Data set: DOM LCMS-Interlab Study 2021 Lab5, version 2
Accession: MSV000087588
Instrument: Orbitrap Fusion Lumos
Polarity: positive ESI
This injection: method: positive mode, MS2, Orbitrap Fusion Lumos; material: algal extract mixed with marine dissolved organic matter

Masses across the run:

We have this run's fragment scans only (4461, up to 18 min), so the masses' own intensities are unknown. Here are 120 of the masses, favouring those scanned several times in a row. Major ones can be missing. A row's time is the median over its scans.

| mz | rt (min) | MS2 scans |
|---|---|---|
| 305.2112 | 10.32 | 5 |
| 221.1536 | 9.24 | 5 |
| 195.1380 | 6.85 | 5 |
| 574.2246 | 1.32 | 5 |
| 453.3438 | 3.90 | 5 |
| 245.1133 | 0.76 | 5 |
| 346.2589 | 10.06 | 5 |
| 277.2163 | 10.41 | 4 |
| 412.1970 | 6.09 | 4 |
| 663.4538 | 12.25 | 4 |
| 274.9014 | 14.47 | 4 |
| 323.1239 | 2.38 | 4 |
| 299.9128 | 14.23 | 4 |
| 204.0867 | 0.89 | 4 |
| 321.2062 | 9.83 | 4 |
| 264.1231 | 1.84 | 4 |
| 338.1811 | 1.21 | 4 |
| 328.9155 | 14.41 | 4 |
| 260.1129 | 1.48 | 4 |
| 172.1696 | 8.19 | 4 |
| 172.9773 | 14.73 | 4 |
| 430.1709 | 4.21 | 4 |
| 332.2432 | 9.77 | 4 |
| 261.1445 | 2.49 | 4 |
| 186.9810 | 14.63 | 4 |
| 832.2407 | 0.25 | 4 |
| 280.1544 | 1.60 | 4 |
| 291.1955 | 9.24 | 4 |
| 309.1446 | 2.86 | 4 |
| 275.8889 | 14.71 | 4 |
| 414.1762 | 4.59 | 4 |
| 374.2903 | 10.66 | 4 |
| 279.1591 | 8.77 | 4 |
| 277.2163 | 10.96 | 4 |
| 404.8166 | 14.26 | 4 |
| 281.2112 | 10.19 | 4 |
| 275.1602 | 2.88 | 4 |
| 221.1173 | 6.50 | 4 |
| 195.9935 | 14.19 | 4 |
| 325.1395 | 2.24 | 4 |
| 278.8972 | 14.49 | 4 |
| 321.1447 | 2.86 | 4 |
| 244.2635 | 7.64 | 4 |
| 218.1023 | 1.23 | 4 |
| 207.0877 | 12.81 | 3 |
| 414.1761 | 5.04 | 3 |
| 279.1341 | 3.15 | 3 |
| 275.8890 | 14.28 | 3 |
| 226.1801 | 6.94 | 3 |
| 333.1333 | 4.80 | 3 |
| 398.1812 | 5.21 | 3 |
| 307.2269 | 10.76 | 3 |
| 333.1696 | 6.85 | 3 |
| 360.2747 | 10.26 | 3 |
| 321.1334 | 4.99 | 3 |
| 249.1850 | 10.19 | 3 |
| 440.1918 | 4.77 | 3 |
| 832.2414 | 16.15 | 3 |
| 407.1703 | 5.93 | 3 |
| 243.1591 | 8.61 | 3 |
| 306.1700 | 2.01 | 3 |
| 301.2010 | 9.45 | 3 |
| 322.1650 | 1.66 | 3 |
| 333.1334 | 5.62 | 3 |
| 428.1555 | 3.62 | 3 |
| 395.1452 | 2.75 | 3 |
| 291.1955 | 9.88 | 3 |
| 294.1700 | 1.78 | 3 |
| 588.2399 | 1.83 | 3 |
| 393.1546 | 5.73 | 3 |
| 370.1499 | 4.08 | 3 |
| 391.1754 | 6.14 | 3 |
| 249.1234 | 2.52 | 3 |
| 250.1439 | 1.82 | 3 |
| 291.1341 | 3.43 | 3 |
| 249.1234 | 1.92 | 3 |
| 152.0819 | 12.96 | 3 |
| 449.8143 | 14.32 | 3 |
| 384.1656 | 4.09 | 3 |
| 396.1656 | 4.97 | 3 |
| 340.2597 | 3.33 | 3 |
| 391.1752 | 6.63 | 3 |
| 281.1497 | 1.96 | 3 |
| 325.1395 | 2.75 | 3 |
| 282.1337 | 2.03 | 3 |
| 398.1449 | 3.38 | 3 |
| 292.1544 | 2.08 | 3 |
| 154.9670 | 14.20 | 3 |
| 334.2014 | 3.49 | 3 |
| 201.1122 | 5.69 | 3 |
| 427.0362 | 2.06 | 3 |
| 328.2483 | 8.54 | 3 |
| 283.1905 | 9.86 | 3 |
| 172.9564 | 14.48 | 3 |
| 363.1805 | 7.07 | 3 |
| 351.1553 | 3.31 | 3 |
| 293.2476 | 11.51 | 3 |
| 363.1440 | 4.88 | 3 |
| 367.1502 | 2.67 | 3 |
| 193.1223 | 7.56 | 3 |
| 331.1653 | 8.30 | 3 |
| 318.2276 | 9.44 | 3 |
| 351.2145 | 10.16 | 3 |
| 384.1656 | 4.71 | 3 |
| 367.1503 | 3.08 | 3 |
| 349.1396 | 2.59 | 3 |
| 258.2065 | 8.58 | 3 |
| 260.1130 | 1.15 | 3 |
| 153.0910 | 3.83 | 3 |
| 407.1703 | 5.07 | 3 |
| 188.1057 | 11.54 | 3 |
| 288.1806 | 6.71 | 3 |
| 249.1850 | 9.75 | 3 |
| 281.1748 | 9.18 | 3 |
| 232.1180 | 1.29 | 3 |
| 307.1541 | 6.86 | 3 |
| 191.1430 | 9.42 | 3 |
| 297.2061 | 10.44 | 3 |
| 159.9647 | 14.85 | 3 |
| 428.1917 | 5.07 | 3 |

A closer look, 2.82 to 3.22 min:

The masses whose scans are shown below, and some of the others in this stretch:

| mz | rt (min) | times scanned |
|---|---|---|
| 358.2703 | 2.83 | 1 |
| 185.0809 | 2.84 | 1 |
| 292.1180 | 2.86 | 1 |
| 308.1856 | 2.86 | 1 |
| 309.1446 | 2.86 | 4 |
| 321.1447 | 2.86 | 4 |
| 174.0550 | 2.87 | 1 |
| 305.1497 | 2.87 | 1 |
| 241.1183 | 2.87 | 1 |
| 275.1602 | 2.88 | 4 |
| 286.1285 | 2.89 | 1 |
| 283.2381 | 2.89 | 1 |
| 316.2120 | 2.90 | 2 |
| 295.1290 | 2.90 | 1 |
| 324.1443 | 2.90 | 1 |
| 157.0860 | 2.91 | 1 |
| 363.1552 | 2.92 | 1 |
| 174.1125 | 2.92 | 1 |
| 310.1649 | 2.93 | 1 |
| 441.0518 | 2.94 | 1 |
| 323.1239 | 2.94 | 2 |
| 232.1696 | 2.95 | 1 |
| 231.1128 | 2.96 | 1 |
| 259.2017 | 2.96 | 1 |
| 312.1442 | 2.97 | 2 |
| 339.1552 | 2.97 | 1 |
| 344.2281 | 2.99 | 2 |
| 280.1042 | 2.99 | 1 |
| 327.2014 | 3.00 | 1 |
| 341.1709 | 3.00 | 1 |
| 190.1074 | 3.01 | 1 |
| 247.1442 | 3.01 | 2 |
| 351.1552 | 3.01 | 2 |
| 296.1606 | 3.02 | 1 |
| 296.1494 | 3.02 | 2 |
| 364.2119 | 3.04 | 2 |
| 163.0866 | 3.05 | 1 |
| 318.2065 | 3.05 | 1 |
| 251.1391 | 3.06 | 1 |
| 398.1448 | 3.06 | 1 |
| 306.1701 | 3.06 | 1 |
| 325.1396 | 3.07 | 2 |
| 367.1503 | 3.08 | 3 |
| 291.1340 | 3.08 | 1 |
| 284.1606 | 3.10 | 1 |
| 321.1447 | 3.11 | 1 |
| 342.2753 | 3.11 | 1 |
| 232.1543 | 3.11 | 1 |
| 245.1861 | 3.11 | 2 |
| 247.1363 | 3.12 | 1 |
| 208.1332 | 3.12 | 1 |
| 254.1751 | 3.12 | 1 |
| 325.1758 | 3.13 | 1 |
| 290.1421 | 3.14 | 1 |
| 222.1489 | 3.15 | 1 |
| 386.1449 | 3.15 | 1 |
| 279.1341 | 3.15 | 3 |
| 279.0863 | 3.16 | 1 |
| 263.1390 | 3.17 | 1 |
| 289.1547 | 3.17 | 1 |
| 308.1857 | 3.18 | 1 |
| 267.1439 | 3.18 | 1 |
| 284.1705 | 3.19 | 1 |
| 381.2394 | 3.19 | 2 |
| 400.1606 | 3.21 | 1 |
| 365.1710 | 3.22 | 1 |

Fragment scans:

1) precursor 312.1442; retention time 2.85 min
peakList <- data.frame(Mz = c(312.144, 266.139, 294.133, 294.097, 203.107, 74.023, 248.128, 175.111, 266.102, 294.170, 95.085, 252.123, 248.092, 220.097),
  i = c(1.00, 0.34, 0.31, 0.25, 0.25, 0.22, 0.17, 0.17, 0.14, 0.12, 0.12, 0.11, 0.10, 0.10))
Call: C15H22NO6+; most likely C15H21NO6 as [M+H]+. No structure assigned.
Annotated peaks: 74.023 = C2H4NO2+; 95.085 = C7H11+; 175.111 = C12H15O+; 203.107 = C13H15O2+; 220.097 = C12H14NO3+; 248.092 = C13H14NO4+; 248.128 = C14H18NO3+; 252.123 = C13H18NO4+; 266.102 = C13H16NO5+; 266.139 = C14H20NO4+; 294.133 = C15H20NO5+; 312.144 = C15H22NO6+ precursor

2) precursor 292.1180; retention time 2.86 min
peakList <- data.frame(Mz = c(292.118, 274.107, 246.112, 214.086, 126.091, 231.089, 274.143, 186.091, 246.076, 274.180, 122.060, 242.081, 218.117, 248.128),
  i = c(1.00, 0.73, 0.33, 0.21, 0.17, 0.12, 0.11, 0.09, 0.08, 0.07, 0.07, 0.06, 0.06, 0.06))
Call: Ion formula C15H18NO5+; adduct and structure open.
Annotated peaks: 122.060 = C7H8NO+; 126.091 = C7H12NO+; 186.091 = C12H12NO+; 214.086 = C13H12NO2+; 218.117 = C13H16NO2+; 231.089 = C13H13NO3+•; 242.081 = C14H12NO3+; 246.076 = C13H12NO4+; 246.112 = C14H16NO3+; 248.128 = C14H18NO3+; 274.107 = C15H16NO4+; 292.118 = C15H18NO5+ precursor

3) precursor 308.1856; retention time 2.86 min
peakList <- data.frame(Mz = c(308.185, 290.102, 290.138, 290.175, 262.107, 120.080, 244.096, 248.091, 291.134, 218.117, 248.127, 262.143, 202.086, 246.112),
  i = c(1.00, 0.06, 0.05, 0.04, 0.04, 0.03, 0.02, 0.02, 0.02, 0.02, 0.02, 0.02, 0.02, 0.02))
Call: Ion formula probably C17H26NO4+. A better scan would help confirm this.
Chance of each structure for C17H25NO4 [M+H]+: CC(C)CC(CC(=O)C(O)C(N)Cc1ccccc1)C(=O)O (0.11); something else (0.89)
Annotated peaks: 120.080 = C8H10N+; 218.117 = C13H16NO2+; 246.112 = C14H16NO3+; 248.127 = C14H18NO3+; 262.143 = C15H20NO3+; 290.175 = C17H24NO3+; 308.185 = C17H26NO4+ precursor

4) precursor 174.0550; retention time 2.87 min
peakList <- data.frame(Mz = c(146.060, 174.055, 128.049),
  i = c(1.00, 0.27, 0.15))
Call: Likely 2-quinolinecarboxylic acid, O=C(O)c1ccc2ccccc2n1 (C10H7NO2, [M+H]+).
Chance of each structure for C10H7NO2 [M+H]+: 2-quinolinecarboxylic acid, O=C(O)c1ccc2ccccc2n1 (0.71); something else (0.29)
Annotated peaks: 128.049 = C9H6N+; 146.060 = C9H8NO+; 174.055 = C10H8NO2+ precursor

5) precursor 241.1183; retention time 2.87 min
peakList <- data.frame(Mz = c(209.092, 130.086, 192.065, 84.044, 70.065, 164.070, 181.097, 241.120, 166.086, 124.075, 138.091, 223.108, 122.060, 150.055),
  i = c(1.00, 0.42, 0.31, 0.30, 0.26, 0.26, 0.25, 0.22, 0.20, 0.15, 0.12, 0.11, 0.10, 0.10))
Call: Ion formula C11H17N2O4+; adduct and structure open. Likely class: Carboxylic acids and derivatives. Possibly formed in the source.
Annotated peaks: 70.065 = C4H8N+; 84.044 = C4H6NO+; 122.060 = C7H8NO+; 124.075 = C7H10NO+; 130.086 = C6H12NO2+; 138.091 = C8H12NO+; 150.055 = C8H8NO2+; 164.070 = C9H10NO2+; 166.086 = C9H12NO2+; 181.097 = C9H13N2O2+; 192.065 = C10H10NO3+; 209.092 = C10H13N2O3+; 223.108 = C11H15N2O3+; 241.120 = C11H17N2O4+ precursor

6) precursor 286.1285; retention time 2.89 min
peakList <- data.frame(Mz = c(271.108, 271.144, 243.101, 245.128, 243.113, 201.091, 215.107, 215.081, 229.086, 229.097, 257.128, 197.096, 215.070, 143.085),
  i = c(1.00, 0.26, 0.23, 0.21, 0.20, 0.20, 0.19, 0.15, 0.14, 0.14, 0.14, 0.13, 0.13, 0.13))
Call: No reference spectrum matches. Formula: undetermined.

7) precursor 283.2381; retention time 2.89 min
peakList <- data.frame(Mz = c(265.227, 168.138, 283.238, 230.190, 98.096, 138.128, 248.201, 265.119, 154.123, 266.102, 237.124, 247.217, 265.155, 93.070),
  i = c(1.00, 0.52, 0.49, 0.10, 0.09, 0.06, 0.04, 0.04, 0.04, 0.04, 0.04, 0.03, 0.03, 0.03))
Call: Ion formula C16H31N2O2+; adduct and structure open.
Annotated peaks: 98.096 = C6H12N+; 138.128 = C9H16N+; 168.138 = C10H18NO+; 230.190 = C16H24N+; 248.201 = C16H26NO+; 265.227 = C16H29N2O+; 283.238 = C16H31N2O2+ precursor

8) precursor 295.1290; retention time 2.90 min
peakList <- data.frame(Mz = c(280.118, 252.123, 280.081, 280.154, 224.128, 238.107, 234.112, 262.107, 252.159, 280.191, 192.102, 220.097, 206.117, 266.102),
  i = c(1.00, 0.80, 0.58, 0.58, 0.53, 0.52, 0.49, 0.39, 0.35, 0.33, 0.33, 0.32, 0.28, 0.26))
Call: C14H19N2O5+; most likely C14H18N2O5 as [M+H]+. No structure assigned.
Annotated peaks: 192.102 = C11H14NO2+; 206.117 = C12H16NO2+; 220.097 = C12H14NO3+; 224.128 = C12H18NO3+; 234.112 = C13H16NO3+; 238.107 = C12H16NO4+; 252.123 = C13H18NO4+; 266.102 = C13H16NO5+

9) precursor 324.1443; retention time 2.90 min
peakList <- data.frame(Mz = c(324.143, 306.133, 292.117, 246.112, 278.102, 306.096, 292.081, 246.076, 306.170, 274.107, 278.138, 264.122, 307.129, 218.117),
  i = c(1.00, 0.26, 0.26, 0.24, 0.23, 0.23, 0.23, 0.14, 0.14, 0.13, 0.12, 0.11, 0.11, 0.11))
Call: C16H22NO6+; most likely C16H21NO6 as [M+H]+. No structure assigned.
Annotated peaks: 218.117 = C13H16NO2+; 246.076 = C13H12NO4+; 246.112 = C14H16NO3+; 264.122 = C14H18NO4+; 274.107 = C15H16NO4+; 278.102 = C14H16NO5+; 278.138 = C15H20NO4+; 292.117 = C15H18NO5+; 306.133 = C16H20NO5+; 324.143 = C16H22NO6+ precursor

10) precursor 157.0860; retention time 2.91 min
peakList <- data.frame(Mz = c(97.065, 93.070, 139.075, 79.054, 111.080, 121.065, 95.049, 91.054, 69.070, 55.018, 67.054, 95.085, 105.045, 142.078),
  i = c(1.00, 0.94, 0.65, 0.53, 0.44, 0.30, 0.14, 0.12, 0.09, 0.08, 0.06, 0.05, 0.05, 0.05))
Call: Ion formula C8H13O3+; adduct and structure open.
Annotated peaks: 55.018 = C3H3O+; 67.054 = C5H7+; 69.070 = C5H9+; 79.054 = C6H7+; 91.054 = C7H7+; 93.070 = C7H9+; 95.049 = C6H7O+; 95.085 = C7H11+; 97.065 = C6H9O+; 111.080 = C7H11O+; 121.065 = C8H9O+; 139.075 = C8H11O2+

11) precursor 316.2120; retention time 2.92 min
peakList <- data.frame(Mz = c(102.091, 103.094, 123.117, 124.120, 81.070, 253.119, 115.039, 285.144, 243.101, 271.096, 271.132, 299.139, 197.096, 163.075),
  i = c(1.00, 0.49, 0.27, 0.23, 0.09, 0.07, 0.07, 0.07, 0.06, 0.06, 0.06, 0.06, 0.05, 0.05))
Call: C16H30NO5+; most likely C16H29NO5 as [M+H]+. No structure assigned.
Annotated peaks: 81.070 = C6H9+; 102.091 = C5H12NO+; 115.039 = C5H7O3+; 123.117 = C9H15+; 163.075 = C10H11O2+

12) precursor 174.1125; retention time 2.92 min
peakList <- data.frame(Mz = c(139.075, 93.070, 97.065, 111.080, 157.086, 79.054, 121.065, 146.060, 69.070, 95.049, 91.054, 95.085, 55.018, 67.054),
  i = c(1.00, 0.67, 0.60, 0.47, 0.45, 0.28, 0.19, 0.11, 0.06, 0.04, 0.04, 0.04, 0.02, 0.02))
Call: C8H16NO3+; most likely C8H12O3 as [M+NH4]+. No structure assigned.
Annotated peaks: 69.070 = C5H9+; 79.054 = C6H7+; 93.070 = C7H9+; 95.049 = C6H7O+; 97.065 = C6H9O+; 111.080 = C7H11O+; 121.065 = C8H9O+; 139.075 = C8H11O2+; 157.086 = C8H13O3+

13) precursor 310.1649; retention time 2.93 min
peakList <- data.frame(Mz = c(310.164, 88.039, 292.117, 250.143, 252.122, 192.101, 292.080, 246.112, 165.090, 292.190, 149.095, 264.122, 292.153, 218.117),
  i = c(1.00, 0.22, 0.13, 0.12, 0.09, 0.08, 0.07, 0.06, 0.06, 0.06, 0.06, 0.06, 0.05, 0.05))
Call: Ion formula C16H24NO5+; adduct and structure open.
Annotated peaks: 88.039 = C3H6NO2+; 149.095 = C10H13O+; 165.090 = C10H13O2+; 192.101 = C11H14NO2+; 218.117 = C13H16NO2+; 246.112 = C14H16NO3+; 250.143 = C14H20NO3+; 252.122 = C13H18NO4+; 264.122 = C14H18NO4+; 292.153 = C16H22NO4+; 310.164 = C16H24NO5+ precursor

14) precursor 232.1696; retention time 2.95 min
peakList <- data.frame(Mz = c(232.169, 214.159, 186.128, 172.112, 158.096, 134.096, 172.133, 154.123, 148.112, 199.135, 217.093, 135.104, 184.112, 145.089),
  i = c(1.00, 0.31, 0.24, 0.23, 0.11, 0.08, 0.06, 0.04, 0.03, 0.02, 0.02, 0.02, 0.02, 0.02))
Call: C15H22NO+; most likely C15H21NO as [M+H]+. No structure assigned.
Annotated peaks: 134.096 = C9H12N+; 148.112 = C10H14N+; 154.123 = C9H16NO+; 158.096 = C11H12N+; 172.112 = C12H14N+; 184.112 = C13H14N+; 186.128 = C13H16N+; 214.159 = C15H20N+; 232.169 = C15H22NO+ precursor

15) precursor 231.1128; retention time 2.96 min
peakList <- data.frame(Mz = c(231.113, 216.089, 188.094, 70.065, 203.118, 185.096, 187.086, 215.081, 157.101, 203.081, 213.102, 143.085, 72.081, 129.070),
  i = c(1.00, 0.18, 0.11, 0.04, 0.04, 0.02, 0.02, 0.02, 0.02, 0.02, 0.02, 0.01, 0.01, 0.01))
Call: Ion formula C13H15N2O2+; adduct and structure open.
Annotated peaks: 70.065 = C4H8N+; 72.081 = C4H10N+; 129.070 = C10H9+; 143.085 = C11H11+; 157.101 = C12H13+; 187.086 = C11H11N2O+; 188.094 = C11H12N2O+•; 203.081 = C11H11N2O2+; 203.118 = C12H15N2O+; 213.102 = C13H13N2O+; 215.081 = C12H11N2O2+; 216.089 = C12H12N2O2+•; 231.113 = C13H15N2O2+ precursor

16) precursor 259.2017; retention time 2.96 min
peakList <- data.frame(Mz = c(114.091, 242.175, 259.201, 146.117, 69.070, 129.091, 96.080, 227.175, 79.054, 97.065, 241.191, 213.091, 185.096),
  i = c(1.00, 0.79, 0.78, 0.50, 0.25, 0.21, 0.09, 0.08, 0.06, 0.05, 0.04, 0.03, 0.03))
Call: C13H27N2O3+; most likely C13H26N2O3 as [M+H]+. No structure assigned. Likely class: Fatty Acyls.
Chance of each structure for C13H26N2O3 [M+H]+: methyl 6-(6-aminohexanoylamino)hexanoate, COC(=O)CCCCCNC(=O)CCCCCN (in silico) (0.14); something else (0.86)
Annotated peaks: 69.070 = C5H9+; 79.054 = C6H7+; 96.080 = C6H10N+; 97.065 = C6H9O+; 114.091 = C6H12NO+; 129.091 = C7H13O2+; 146.117 = C7H16NO2+; 227.175 = C12H23N2O2+; 242.175 = C13H24NO3+; 259.201 = C13H27N2O3+ precursor

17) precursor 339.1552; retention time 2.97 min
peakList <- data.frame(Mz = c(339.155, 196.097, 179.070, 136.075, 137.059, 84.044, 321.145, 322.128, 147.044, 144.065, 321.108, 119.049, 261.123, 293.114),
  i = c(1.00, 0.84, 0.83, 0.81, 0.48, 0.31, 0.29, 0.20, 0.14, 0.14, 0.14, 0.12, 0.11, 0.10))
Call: Likely COC(=O)C(N)CCC(=O)NC(Cc1ccc(O)cc1)C(=O)OC (C16H22N2O6, [M+H]+).
Chance of each structure for C16H22N2O6 [M+H]+: COC(=O)C(N)CCC(=O)NC(Cc1ccc(O)cc1)C(=O)OC (0.71); something else (0.29)
Annotated peaks: 84.044 = C4H6NO+; 119.049 = C8H7O+; 136.075 = C8H10NO+ tyrosine immonium; 137.059 = C8H9O2+; 144.065 = C6H10NO3+ (*C(=O)CCC(N)C(=O)OC); 147.044 = C9H7O2+; 179.070 = C10H11O3+ (*C(Cc1ccc(O)cc1)C(=O)OC); 196.097 = C10H14NO3+ (*NC(Cc1ccc(O)cc1)C(=O)OC); 261.123 = C14H17N2O3+; 321.145 = C16H21N2O5+; 322.128 = C16H20NO6+; 339.155 = C16H23N2O6+ precursor

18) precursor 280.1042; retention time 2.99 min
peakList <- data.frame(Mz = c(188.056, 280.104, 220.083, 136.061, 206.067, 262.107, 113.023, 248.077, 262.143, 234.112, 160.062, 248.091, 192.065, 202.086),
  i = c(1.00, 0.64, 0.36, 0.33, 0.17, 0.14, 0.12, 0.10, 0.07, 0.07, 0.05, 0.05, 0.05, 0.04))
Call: C11H14N5O4+; most likely C11H13N5O4 as [M+H]+. No structure assigned. Likely class: Carboxylic acids and derivatives.
Chance of each structure for C11H13N5O4 [M+H]+: COC(=O)CC(Nc1ncnc2nc[nH]c12)C(=O)OC (in silico) (0.17); something else (0.83)
Annotated peaks: 113.023 = C5H5O3+; 136.061 = C5H6N5+; 160.062 = C7H6N5+; 188.056 = C8H6N5O+; 206.067 = C8H8N5O2+; 220.083 = C9H10N5O2+; 248.077 = C10H10N5O3+; 280.104 = C11H14N5O4+ precursor

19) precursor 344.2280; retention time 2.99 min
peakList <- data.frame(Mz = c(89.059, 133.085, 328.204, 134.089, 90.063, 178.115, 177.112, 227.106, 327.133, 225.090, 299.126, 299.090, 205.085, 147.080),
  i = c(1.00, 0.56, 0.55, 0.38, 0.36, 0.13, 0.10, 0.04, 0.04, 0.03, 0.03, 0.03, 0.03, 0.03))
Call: Likely heptaethylene glycol, OCCOCCOCCOCCOCCOCCOCCO (C14H30O8, [M+NH4]+). Likely class: Organooxygen compounds.
Chance of each structure for C14H30O8 [M+NH4]+: heptaethylene glycol, OCCOCCOCCOCCOCCOCCOCCO (0.81); something else (0.19)
Annotated peaks: 89.059 = C4H9O2+ (*CCOCCO); 133.085 = C6H13O3+ (*CCOCCOCCO); 177.112 = C8H17O4+ (*CCOCCOCCOCCO)

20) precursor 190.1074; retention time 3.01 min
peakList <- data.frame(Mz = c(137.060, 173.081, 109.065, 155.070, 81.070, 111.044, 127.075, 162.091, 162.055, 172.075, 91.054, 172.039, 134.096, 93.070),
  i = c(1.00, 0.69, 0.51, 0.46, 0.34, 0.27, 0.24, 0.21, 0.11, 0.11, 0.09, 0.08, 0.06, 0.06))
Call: Ion formula C8H16NO4+; adduct and structure open.
Annotated peaks: 81.070 = C6H9+; 91.054 = C7H7+; 93.070 = C7H9+; 109.065 = C7H9O+; 111.044 = C6H7O2+; 127.075 = C7H11O2+; 137.060 = C8H9O2+; 155.070 = C8H11O3+; 173.081 = C8H13O4+

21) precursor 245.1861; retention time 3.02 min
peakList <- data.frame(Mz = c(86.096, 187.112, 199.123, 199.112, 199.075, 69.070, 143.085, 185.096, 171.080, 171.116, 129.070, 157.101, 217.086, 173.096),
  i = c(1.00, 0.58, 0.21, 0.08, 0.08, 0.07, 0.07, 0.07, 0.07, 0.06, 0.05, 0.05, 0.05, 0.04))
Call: C12H25N2O3+; most likely C12H24N2O3 as [M+H]+. No structure assigned. Likely class: Carboxylic acids and derivatives.
Annotated peaks: 69.070 = C5H9+; 86.096 = C5H12N+; 129.070 = C10H9+

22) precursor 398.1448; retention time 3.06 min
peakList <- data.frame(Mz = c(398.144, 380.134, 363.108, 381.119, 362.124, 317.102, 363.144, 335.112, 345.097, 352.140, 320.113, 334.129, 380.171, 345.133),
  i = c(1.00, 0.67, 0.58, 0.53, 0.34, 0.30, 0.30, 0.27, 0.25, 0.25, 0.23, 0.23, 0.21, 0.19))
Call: Ion formula C18H24NO9+; adduct and structure open.
Annotated peaks: 317.102 = C17H17O6+; 320.113 = C16H18NO6+; 334.129 = C17H20NO6+; 335.112 = C17H19O7+; 345.097 = C18H17O7+; 352.140 = C17H22NO7+; 363.108 = C18H19O8+; 380.134 = C18H22NO8+; 398.144 = C18H24NO9+ precursor

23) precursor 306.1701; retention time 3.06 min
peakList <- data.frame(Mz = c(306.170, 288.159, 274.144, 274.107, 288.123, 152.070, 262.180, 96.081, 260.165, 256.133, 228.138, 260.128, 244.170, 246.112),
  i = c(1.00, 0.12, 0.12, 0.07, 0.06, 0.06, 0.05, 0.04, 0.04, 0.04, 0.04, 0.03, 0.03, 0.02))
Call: Ion formula C17H24NO4+; adduct and structure open.
Annotated peaks: 96.081 = C6H10N+; 152.070 = C8H10NO2+; 228.138 = C15H18NO+; 244.170 = C16H22NO+; 246.112 = C14H16NO3+; 256.133 = C16H18NO2+; 260.128 = C15H18NO3+; 260.165 = C16H22NO2+; 262.180 = C16H24NO2+; 274.144 = C16H20NO3+; 288.159 = C17H22NO3+; 306.170 = C17H24NO4+ precursor

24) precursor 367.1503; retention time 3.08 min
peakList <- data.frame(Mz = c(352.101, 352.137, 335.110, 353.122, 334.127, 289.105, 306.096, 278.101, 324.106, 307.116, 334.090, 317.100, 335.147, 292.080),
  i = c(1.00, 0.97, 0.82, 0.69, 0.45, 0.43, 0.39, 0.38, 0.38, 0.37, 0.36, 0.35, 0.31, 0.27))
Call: Ion formula C17H23N2O7+; adduct and structure open. A better scan would help confirm this.

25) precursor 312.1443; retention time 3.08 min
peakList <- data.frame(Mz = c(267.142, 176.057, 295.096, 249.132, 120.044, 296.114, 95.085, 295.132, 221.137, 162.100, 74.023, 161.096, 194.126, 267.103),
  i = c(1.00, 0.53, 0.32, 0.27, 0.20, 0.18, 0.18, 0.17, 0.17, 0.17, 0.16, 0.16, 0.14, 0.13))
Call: C15H22NO6+; most likely C15H21NO6 as [M+H]+. No structure assigned.

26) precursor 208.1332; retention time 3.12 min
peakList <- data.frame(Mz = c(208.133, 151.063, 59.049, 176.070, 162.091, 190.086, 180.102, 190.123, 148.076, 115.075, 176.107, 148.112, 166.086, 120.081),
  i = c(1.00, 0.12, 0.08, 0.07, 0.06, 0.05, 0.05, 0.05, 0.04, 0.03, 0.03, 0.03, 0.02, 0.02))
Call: Ion formula C12H18NO2+; adduct and structure open.
Annotated peaks: 59.049 = C3H7O+; 115.075 = C6H11O2+; 120.081 = C8H10N+; 148.076 = C9H10NO+; 148.112 = C10H14N+; 151.063 = C8H9NO2+•; 162.091 = C10H12NO+; 166.086 = C9H12NO2+; 176.107 = C11H14NO+; 180.102 = C10H14NO2+; 190.123 = C12H16NO+; 208.133 = C12H18NO2+ precursor

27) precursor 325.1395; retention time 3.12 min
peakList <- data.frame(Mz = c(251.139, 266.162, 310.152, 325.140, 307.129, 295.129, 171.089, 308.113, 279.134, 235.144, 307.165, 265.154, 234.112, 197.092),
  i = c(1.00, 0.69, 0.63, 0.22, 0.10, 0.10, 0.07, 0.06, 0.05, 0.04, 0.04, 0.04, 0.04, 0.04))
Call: Ion formula probably C15H21N2O6+.

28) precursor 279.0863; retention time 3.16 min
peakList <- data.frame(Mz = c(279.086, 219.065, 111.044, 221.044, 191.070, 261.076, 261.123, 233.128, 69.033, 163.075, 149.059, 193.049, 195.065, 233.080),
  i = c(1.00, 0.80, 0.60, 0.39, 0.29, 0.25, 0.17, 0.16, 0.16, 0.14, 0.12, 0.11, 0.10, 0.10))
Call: Ion formula C14H15O6+; adduct and structure open.
Annotated peaks: 69.033 = C4H5O+; 111.044 = C6H7O2+; 149.059 = C9H9O2+; 163.075 = C10H11O2+; 191.070 = C11H11O3+; 193.049 = C10H9O4+; 195.065 = C10H11O4+; 219.065 = C12H11O4+; 221.044 = C11H9O5+; 233.080 = C13H13O4+; 261.076 = C14H13O5+; 279.086 = C14H15O6+ precursor

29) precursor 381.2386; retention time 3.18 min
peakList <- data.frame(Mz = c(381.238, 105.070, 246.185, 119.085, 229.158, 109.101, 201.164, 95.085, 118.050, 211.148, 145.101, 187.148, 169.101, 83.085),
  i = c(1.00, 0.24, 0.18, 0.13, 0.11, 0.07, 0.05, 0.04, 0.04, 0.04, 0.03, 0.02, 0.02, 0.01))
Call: Ion formula probably C20H33N2O5+. This ion alone may not settle the call.
Annotated peaks: 83.085 = C6H11+; 95.085 = C7H11+; 105.070 = C8H9+; 109.101 = C8H13+; 118.050 = C4H8NO3+; 119.085 = C9H11+; 145.101 = C11H13+; 169.101 = C13H13+; 187.148 = C14H19+; 201.164 = C15H21+; 229.158 = C16H21O+; 246.185 = C16H24NO+; 381.238 = C20H33N2O5+ precursor

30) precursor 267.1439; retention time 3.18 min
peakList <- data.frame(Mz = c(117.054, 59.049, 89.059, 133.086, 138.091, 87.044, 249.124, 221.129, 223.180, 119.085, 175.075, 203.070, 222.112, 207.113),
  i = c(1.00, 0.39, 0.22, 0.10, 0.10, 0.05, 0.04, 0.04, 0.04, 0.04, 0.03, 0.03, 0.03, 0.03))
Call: C11H23O7+; most likely C11H22O7 as [M+H]+. No structure assigned. Likely class: Carboxylic acids and derivatives.
Annotated peaks: 59.049 = C3H7O+; 87.044 = C4H7O2+; 89.059 = C4H9O2+; 117.054 = C5H9O3+; 133.086 = C6H13O3+

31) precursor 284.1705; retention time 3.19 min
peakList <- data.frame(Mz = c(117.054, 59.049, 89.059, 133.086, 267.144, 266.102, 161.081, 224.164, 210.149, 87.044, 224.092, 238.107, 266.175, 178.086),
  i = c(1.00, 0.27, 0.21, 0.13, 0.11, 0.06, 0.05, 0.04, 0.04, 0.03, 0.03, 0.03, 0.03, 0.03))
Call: Appears at about the same time as scan 30, and together they fit one molecule, C11H22O7, as [M+H]+ there and [M+NH4]+ here. That would make the ion C11H26NO7+.
Chance of each structure for C11H22O7 [M+NH4]+: COC(=O)COCCOCCOCCOCCO (0.19); something else (0.81)
Annotated peaks: 59.049 = C3H7O+; 89.059 = C4H9O2+; 117.054 = C5H9O3+; 133.086 = C6H13O3+; 267.144 = C11H23O7+

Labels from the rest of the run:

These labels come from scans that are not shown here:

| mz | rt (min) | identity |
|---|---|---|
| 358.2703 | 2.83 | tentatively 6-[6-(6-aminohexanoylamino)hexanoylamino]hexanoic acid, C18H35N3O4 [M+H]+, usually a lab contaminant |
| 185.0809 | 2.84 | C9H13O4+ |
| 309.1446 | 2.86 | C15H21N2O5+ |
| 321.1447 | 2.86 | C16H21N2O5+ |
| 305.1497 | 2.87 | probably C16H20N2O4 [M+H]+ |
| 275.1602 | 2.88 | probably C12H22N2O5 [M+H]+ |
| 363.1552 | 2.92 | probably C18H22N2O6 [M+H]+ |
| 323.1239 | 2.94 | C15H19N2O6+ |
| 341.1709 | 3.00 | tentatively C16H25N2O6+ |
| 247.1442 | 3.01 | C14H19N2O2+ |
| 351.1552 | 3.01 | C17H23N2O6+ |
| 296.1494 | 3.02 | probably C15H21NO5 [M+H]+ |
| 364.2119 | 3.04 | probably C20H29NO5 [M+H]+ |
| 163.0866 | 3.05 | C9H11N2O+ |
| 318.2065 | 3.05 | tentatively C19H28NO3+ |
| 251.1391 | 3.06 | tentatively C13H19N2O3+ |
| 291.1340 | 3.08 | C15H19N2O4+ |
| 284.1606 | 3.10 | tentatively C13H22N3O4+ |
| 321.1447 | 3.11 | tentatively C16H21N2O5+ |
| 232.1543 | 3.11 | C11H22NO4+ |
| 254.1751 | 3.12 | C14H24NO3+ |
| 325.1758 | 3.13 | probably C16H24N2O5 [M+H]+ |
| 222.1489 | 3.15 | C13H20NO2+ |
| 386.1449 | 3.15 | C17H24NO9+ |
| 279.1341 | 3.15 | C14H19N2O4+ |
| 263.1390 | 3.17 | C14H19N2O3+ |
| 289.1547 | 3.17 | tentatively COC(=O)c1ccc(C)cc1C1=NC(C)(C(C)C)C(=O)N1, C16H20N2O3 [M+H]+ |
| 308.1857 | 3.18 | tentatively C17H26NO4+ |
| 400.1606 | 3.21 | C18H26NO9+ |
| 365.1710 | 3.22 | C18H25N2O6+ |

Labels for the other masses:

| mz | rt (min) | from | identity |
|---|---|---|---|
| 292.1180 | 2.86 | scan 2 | C15H18NO5+ |
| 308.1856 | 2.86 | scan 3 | tentatively C17H26NO4+ |
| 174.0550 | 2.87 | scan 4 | likely 2-quinolinecarboxylic acid, C10H7NO2 [M+H]+ |
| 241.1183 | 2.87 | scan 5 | C11H17N2O4+ |
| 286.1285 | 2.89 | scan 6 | unknown |
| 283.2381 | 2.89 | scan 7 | C16H31N2O2+ |
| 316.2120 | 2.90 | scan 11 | probably C16H29NO5 [M+H]+ |
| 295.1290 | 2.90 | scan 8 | probably C14H18N2O5 [M+H]+ |
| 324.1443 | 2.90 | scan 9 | probably C16H21NO6 [M+H]+ |
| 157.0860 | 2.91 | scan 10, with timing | probably [M+H]+ of the molecule that gives 174.1125 (C8H12O3) |
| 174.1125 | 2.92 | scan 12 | probably C8H12O3 [M+NH4]+ |
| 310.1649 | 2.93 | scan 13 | C16H24NO5+ |
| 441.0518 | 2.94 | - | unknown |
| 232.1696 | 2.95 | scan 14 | probably C15H21NO [M+H]+ |
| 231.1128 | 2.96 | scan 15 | C13H15N2O2+ |
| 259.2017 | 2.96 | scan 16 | probably C13H26N2O3 [M+H]+ |
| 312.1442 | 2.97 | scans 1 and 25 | probably C15H21NO6 [M+H]+ |
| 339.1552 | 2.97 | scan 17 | likely COC(=O)C(N)CCC(=O)NC(Cc1ccc(O)cc1)C(=O)OC, C16H22N2O6 [M+H]+ |
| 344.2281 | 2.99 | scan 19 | likely heptaethylene glycol, C14H30O8 [M+NH4]+, usually a lab contaminant |
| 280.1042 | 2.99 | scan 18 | probably C11H13N5O4 [M+H]+ |
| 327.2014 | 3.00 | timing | probably [M+H]+ of the molecule that gives 344.2281 (likely heptaethylene glycol), usually a lab contaminant |
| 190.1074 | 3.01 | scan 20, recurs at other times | C8H16NO4+ (perhaps background, or a peak's tail) |
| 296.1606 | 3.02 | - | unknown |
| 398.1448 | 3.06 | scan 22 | C18H24NO9+ |
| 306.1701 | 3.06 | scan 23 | C17H24NO4+ |
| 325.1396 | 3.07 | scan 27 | tentatively C15H21N2O6+ |
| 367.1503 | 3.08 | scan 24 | probably C17H23N2O7+ |
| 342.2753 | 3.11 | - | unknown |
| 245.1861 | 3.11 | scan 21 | probably C12H24N2O3 [M+H]+ |
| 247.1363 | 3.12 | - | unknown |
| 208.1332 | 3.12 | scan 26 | C12H18NO2+ |
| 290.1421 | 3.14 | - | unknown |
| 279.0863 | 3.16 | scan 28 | C14H15O6+ |
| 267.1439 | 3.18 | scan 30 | probably C11H22O7 [M+H]+ |
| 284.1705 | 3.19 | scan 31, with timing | probably [M+NH4]+ of the molecule that gives 267.1439 (C11H22O7) |
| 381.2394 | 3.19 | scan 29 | tentatively C20H33N2O5+ |

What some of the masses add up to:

- At 2.92 min, 2 masses probably come from one molecule, C8H12O3: 174.1125 [M+NH4]+ and 157.0860 [M+H]+.
- At 2.99 min, 2 masses probably come from one molecule, likely heptaethylene glycol (C14H30O8), usually a lab contaminant: 344.2281 [M+NH4]+ and 327.2014 [M+H]+.
- At 3.18 min, 2 masses probably come from one molecule, C11H22O7: 267.1439 [M+H]+ and 284.1705 [M+NH4]+.